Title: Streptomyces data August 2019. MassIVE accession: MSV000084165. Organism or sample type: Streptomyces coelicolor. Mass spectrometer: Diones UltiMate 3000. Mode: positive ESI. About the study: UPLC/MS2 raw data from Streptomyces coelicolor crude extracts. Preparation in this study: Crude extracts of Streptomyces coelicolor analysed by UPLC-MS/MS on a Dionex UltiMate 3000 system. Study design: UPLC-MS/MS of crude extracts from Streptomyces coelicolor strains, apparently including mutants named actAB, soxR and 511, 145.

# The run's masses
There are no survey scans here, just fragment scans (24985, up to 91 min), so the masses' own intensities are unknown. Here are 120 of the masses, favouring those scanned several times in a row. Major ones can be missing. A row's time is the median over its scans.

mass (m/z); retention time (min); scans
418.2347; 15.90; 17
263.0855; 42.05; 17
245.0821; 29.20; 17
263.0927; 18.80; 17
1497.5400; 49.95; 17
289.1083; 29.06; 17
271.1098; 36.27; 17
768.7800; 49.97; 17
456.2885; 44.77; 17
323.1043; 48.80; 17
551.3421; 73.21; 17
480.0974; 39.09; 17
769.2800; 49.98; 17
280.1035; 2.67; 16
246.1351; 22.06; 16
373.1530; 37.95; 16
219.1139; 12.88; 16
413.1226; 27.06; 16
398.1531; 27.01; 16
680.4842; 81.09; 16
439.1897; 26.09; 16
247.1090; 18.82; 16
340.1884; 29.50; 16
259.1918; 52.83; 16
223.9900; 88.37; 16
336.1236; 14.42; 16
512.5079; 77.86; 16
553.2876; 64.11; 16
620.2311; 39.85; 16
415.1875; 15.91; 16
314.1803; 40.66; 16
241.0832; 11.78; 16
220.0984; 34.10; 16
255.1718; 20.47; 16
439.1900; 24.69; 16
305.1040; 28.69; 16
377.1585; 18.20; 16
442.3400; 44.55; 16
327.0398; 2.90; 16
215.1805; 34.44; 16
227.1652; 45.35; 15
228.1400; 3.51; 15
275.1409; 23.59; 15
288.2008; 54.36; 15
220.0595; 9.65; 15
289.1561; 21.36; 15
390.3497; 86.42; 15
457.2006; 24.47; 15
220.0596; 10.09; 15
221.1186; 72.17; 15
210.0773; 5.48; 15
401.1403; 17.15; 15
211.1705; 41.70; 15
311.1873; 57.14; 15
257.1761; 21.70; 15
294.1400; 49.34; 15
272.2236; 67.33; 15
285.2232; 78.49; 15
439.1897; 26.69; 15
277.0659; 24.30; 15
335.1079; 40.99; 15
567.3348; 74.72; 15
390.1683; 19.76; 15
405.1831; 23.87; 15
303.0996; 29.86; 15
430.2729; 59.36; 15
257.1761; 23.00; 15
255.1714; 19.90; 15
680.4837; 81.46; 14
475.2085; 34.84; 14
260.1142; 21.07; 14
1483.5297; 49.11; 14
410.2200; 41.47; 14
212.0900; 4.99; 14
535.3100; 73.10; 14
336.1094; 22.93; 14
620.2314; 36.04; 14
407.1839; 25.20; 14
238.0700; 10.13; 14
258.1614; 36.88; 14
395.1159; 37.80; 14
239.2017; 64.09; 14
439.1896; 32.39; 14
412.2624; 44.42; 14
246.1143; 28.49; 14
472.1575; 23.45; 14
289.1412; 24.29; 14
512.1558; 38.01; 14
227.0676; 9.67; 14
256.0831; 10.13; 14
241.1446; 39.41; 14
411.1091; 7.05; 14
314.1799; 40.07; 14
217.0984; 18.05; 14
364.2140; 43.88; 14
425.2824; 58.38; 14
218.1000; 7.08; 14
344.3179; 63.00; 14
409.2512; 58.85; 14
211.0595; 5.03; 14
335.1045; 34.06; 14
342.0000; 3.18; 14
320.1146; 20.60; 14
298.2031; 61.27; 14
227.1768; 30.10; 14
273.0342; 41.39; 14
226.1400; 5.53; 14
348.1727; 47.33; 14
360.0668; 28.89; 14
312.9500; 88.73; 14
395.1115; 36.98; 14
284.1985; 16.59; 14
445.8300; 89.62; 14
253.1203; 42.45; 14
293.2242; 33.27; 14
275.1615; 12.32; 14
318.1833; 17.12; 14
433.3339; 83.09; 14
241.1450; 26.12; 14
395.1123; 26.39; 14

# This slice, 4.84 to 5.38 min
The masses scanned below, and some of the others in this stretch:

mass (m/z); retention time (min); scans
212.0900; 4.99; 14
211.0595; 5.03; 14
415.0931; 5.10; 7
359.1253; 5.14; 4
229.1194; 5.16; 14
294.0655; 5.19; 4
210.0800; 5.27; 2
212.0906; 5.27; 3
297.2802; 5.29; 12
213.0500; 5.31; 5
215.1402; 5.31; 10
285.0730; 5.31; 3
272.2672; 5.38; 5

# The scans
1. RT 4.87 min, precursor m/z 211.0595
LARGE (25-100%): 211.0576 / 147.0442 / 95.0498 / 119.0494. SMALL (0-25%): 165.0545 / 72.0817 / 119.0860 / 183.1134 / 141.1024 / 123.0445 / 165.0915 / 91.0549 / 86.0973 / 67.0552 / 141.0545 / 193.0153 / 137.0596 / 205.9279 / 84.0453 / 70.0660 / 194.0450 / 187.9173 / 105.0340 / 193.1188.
By mass alone: 123.0445 C7H7O2+, 95.0498 C6H7O+, 91.0549 C7H7+, 67.0552 C5H7+. Formula candidates: C4H12N4O4P+, score 0.10. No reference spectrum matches.

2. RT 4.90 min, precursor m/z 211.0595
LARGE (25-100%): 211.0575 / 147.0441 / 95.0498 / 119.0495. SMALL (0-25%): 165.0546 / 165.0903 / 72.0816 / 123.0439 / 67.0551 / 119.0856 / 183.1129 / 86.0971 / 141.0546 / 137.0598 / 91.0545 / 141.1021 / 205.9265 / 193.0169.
Tentative composition C8H12NaO5+. Another ion of the same compound would help confirm this.
Assigned peaks:
  m/z 211.0575 precursor
  m/z 141.0546 C7H9O3+ loss of CH3NaO2
  m/z 137.0598 C8H9O2+
  m/z 123.0439 C7H7O2+
  m/z 119.0495 C8H7O+
  m/z 95.0498 C6H7O+ loss of C2H5NaO4
  m/z 91.0545 C7H7+
  m/z 67.0551 C5H7+ loss of C3H5NaO5

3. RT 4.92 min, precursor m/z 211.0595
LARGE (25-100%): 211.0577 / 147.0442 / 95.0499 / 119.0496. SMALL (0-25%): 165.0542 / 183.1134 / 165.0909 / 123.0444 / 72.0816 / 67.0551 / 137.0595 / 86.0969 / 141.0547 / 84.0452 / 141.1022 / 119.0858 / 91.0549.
Neutral losses: CH2O2 to 165.0542, C2H2O3 to 137.0595. By mass alone: 95.0499 C6H7O+, 67.0551 C5H7+. Formula candidates: C4H12N4O4P+, score 0.11. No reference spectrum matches.

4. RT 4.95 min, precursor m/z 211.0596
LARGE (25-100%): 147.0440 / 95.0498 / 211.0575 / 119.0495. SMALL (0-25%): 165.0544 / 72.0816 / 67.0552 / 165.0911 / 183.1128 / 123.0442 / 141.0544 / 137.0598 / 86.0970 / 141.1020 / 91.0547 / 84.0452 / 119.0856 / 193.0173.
Neutral losses: CH2O2 to 165.0544. By mass alone: 95.0498 C6H7O+, 91.0547 C7H7+, 67.0552 C5H7+. Formula candidates: C4H12N4O4P+, score 0.43. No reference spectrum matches.

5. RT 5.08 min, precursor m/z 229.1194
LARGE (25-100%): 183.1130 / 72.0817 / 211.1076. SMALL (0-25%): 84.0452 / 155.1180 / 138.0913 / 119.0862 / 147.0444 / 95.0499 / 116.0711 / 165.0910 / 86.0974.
Ion C10H17N2O4+, likely [M+H]+ of C10H16N2O4; structure open. Likely class: Carboxylic acids and derivatives.
Possible structures for C10H16N2O4 [M+H]+ (probability):
  3-(3,6-dioxo-5-propan-2-ylpiperazin-2-yl)propanoic acid, CC(C)C1NC(=O)C(CCC(=O)O)NC1=O, p=48%
  Pyroglutamylvaline, CC(C)C(NC(=O)C1CCC(=O)N1)C(=O)O, p=8%
  not listed, p=44%
Assigned peaks:
  m/z 211.1076 C10H15N2O3+ loss of H2O
  m/z 183.1130 C9H15N2O2+ loss of CH2O2
  m/z 155.1180 C8H15N2O+ loss of C2H2O3
  m/z 147.0444 C9H7O2+
  m/z 138.0913 C8H12NO+ loss of C2H5NO3
  m/z 119.0862 C9H11+ loss of CH6N2O4
  m/z 95.0499 C6H7O+ loss of C4H10N2O3
  m/z 84.0452 C4H6NO+ loss of C6H11NO3
  m/z 72.0817 C4H10N+ loss of C6H7NO4

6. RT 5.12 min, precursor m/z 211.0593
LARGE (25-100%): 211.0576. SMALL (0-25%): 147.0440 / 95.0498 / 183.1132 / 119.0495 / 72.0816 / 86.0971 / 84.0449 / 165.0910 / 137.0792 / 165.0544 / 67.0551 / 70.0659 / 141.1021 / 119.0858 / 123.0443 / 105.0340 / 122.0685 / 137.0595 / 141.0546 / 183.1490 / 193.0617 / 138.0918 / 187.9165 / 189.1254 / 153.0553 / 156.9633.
By mass alone: 95.0498 C6H7O+, 67.0551 C5H7+. Formula: undetermined. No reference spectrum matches.

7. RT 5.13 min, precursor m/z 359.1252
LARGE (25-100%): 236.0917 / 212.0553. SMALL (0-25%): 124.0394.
Tentative composition C18H19N2O6+.
Assigned peaks:
  m/z 236.0917 C12H14NO4+ loss of C6H5NO2
  m/z 212.0553 C9H10NO5+ loss of C9H9NO
  m/z 124.0394 C6H6NO2+

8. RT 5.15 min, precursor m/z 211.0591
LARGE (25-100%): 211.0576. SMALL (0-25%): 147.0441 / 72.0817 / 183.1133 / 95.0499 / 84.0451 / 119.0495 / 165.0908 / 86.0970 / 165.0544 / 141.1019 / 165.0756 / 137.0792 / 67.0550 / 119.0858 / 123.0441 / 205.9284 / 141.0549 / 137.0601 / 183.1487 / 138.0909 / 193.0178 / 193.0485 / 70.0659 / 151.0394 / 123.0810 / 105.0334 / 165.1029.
Neutral losses: H2O to 193.0485. By mass alone: 123.0810 C8H11O+, 95.0499 C6H7O+, 67.0550 C5H7+. Formula: undetermined. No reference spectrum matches.

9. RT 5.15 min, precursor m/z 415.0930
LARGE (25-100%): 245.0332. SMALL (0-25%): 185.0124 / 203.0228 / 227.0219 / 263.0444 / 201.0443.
Reads as metal adduct ion.

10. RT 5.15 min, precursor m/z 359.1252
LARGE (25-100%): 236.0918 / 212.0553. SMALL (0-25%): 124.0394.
Tentative composition C18H19N2O6+.
Assigned peaks:
  m/z 236.0918 C12H14NO4+ loss of C6H5NO2
  m/z 212.0553 C9H10NO5+ loss of C9H9NO
  m/z 124.0394 C6H6NO2+

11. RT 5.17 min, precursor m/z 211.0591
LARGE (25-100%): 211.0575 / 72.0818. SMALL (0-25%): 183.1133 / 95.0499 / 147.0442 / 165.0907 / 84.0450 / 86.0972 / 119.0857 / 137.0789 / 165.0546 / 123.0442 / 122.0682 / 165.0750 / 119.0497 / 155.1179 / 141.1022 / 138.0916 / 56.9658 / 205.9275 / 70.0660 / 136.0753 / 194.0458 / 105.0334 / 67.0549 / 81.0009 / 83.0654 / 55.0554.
By mass alone: 95.0499 C6H7O+, 67.0549 C5H7+. Formula: undetermined. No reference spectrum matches.

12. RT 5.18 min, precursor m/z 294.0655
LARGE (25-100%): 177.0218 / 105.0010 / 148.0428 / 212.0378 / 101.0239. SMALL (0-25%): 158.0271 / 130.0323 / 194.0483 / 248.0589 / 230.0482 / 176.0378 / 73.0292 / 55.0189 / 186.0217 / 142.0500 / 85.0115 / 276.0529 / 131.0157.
Ion C10H16NO7S+, likely [M+H]+ of C10H15NO7S; structure open. Likely class: Carboxylic acids and derivatives.
Possible structures for C10H15NO7S [M+H]+ (probability):
  O=C(O)CCSCC(NC(=O)CCC(=O)O)C(=O)O (in silico), p=11%
  NC(CSCCC(=O)OC(=O)CCC(=O)O)C(=O)O (in silico), p=3%
  not listed, p=86%
Assigned peaks:
  m/z 248.0589 C9H14NO5S+ loss of CH2O2
  m/z 230.0482 C9H12NO4S+ loss of CH2O2 + H2O
  m/z 212.0378 C9H10NO3S+
  m/z 194.0483 C6H12NO4S+ loss of C4H4O3
  m/z 186.0217 C7H8NO3S+ loss of C3H8O4
  m/z 177.0218 C6H9O4S+ loss of C4H7NO3
  m/z 176.0378 C6H10NO3S+ loss of C4H6O4
  m/z 158.0271 C6H8NO2S+ loss of C4H8O5
  m/z 148.0428 C5H10NO2S+ loss of C5H6O5
  m/z 130.0323 C5H8NOS+ loss of C5H8O6
  m/z 105.0010 C3H5O2S+ loss of C7H11NO5
  m/z 101.0239 C4H5O3+ loss of C6H11NO4S
  m/z 73.0292 C3H5O2+
  m/z 55.0189 C3H3O+

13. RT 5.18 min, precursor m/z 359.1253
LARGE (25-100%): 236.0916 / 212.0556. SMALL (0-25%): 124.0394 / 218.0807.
Tentative composition C18H19N2O6+.
Assigned peaks:
  m/z 236.0916 C12H14NO4+ loss of C6H5NO2
  m/z 212.0556 C9H10NO5+ loss of C9H9NO
  m/z 124.0394 C6H6NO2+

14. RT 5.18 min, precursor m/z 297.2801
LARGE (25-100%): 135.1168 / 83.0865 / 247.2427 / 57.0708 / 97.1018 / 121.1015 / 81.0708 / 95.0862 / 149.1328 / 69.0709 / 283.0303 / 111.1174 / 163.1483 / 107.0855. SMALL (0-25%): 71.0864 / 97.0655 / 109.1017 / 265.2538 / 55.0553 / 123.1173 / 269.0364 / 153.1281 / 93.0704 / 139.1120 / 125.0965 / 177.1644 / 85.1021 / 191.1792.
A weak lead: FA 18:1 methyl ester, C19H36O2, [M+H]+.
Assigned peaks:
  m/z 265.2538 C18H33O+ loss of CH4O
  m/z 247.2427 C18H31+
  m/z 163.1483 C12H19+
  m/z 153.1281 C10H17O+ loss of C9H20O
  m/z 149.1328 C11H17+
  m/z 139.1120 C9H15O+ loss of C10H22O
  m/z 135.1168 C10H15+
  m/z 125.0965 C8H13O+ loss of C11H24O
  m/z 123.1173 C9H15+ loss of C10H22O2
  m/z 121.1015 C9H13+
  m/z 111.1174 C8H15+ loss of C11H22O2
  m/z 109.1017 C8H13+ loss of C11H24O2
  m/z 107.0855 C8H11+
  m/z 97.1018 C7H13+
  m/z 97.0655 C6H9O+
  m/z 95.0862 C7H11+
  m/z 93.0704 C7H9+
  m/z 85.1021 C6H13+
  m/z 83.0865 C6H11+
  m/z 81.0708 C6H9+
  m/z 71.0864 C5H11+
  m/z 69.0709 C5H9+
  m/z 57.0708 C4H9+
  m/z 55.0553 C4H7+

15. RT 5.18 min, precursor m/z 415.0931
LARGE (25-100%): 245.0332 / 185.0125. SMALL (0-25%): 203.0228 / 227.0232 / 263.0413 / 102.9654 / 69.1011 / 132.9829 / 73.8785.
Reads as metal adduct ion.

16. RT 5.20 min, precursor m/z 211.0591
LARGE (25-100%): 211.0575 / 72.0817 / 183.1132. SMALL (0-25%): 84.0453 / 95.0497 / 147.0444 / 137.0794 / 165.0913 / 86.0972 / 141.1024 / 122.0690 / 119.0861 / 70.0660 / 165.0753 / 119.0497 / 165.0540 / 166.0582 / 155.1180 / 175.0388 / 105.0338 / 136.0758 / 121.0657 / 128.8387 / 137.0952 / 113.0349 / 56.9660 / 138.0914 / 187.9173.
Neutral losses: CH2O2 to 165.0540. By mass alone: 121.0657 C8H9O+, 95.0497 C6H7O+. Formula: undetermined. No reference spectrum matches.

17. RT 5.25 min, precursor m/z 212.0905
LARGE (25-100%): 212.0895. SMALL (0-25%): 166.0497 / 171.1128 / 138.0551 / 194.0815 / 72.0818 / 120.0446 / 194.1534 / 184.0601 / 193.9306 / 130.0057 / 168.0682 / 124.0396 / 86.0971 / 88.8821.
By mass alone: 86.0971 C5H12N+, 72.0818 C4H10N+. Commonly read as 86.0971 (leucine or isoleucine immonium), though other structures fit. Formula: undetermined. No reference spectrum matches.

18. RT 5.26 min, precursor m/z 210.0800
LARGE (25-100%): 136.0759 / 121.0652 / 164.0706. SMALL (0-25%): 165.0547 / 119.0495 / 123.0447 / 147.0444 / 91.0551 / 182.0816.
Ion C10H12NO4+, likely [M+H]+ of C10H11NO4; structure open. Likely class: Carboxylic acids and derivatives.
Possible structures for C10H11NO4 [M+H]+ (probability):
  N-Formyl-tyrosine, O=CNC(Cc1ccc(O)cc1)C(=O)O, p=24%
  not listed, p=76%
Assigned peaks:
  m/z 182.0816 C9H12NO3+ loss of CO
  m/z 165.0547 C9H9O3+ loss of CH3NO
  m/z 164.0706 C9H10NO2+ loss of CH2O2
  m/z 147.0444 C9H7O2+ loss of CH5NO2
  m/z 136.0759 C8H10NO+ loss of C2H2O3
  m/z 123.0447 C7H7O2+ loss of C3H5NO2
  m/z 121.0652 C8H9O+ loss of C2H3NO3
  m/z 119.0495 C8H7O+ loss of C2H5NO3
  m/z 91.0551 C7H7+ loss of C3H5NO4

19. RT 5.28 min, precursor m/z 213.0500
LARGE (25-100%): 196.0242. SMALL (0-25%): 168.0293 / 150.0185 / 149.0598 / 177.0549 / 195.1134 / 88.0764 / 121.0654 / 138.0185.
Ion C8H9N2O5+, likely [M+H]+ of C8H8N2O5; structure open.
Assigned peaks:
  m/z 196.0242 C8H6NO5+ loss of NH3
  m/z 168.0293 C7H6NO4+ loss of CH3NO
  m/z 150.0185 C7H4NO3+ loss of CH5NO2

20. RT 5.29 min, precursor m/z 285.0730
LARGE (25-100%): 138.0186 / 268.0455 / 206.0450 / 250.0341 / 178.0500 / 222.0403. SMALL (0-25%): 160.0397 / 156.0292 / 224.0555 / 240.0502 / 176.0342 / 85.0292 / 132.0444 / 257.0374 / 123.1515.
Composition C11H13N2O7+; not identified further.
Assigned peaks:
  m/z 268.0455 C11H10NO7+ loss of NH3
  m/z 250.0341 C11H8NO6+ loss of H2O + NH3
  m/z 240.0502 C10H10NO6+ loss of CH3NO
  m/z 224.0555 C10H10NO5+ loss of CH3NO2
  m/z 222.0403 C10H8NO5+ loss of CH5NO2
  m/z 206.0450 C10H8NO4+ loss of CH5NO3
  m/z 178.0500 C9H8NO3+ loss of C2H5NO4
  m/z 176.0342 C9H6NO3+ loss of C2H7NO4
  m/z 160.0397 C9H6NO2+ loss of C2H7NO5
  m/z 156.0292 C6H6NO4+ loss of C5H7NO3
  m/z 138.0186 C6H4NO3+ loss of C5H9NO4
  m/z 132.0444 C8H6NO+ loss of C3H7NO6
  m/z 85.0292 C4H5O2+

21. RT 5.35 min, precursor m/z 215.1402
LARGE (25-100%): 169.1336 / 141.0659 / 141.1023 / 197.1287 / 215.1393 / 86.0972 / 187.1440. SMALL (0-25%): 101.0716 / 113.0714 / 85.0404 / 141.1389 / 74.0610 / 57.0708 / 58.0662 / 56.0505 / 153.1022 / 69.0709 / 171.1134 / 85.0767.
Ion C10H19N2O3+, likely [M+H]+ of C10H18N2O3; structure open.
Possible structures for C10H18N2O3 [M+H]+ (probability):
  CC(C)CC1NC(=O)C(C(C)O)NC1=O, p=20%
  3-butan-2-yl-6-(1-hydroxyethyl)piperazine-2,5-dione, CCC(C)C1NC(=O)C(C(C)O)NC1=O (in silico), p=8%
  not listed, p=72%
Assigned peaks:
  m/z 215.1393 precursor
  m/z 197.1287 C10H17N2O2+ loss of H2O
  m/z 187.1440 C9H19N2O2+ loss of CO
  m/z 171.1134 C8H15N2O2+ loss of C2H4O
  m/z 169.1336 C9H17N2O+ loss of CH2O2
  m/z 153.1022 C8H13N2O+ loss of C2H6O2
  m/z 141.1389 C8H17N2+ loss of C2H2O3
  m/z 141.1023 C7H13N2O+ loss of C3H6O2
  m/z 141.0659 C6H9N2O2+ loss of C4H10O
  m/z 113.0714 C5H9N2O+ loss of C5H10O2
  m/z 101.0716 C4H9N2O+ loss of C6H10O2
  m/z 86.0972 C5H12N+ loss of C5H7NO3
  m/z 85.0767 C4H9N2+ loss of C6H10O3
  m/z 85.0404 C3H5N2O+ loss of C7H14O2
  m/z 74.0610 C3H8NO+ loss of C7H11NO2
  m/z 69.0709 C5H9+ loss of C5H10N2O3
  m/z 58.0662 C3H8N+ loss of C7H11NO3
  m/z 57.0708 C4H9+ loss of C6H10N2O3
  m/z 56.0505 C3H6N+ loss of C7H13NO3

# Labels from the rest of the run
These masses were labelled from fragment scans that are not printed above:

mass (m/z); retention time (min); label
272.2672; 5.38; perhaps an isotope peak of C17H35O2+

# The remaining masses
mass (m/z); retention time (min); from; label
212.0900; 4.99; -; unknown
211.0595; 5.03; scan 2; tentatively C8H12NaO5+
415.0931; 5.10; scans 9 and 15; probably a metal adduct ion
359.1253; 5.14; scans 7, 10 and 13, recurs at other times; tentatively C18H19N2O6+ (perhaps background, or a peak's tail)
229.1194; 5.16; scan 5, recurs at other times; probably C10H16N2O4 [M+H]+ (perhaps background, or a peak's tail)
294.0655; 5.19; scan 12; probably C10H15NO7S [M+H]+
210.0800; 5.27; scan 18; probably C10H11NO4 [M+H]+
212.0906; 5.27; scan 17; unknown
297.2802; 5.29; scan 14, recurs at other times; tentatively FA 18:1 methyl ester, C19H36O2 [M+H]+ (perhaps background, or a peak's tail)
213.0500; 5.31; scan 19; probably C8H8N2O5 [M+H]+
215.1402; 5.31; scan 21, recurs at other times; probably C10H18N2O3 [M+H]+ (perhaps background, or a peak's tail)
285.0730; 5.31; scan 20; C11H13N2O7+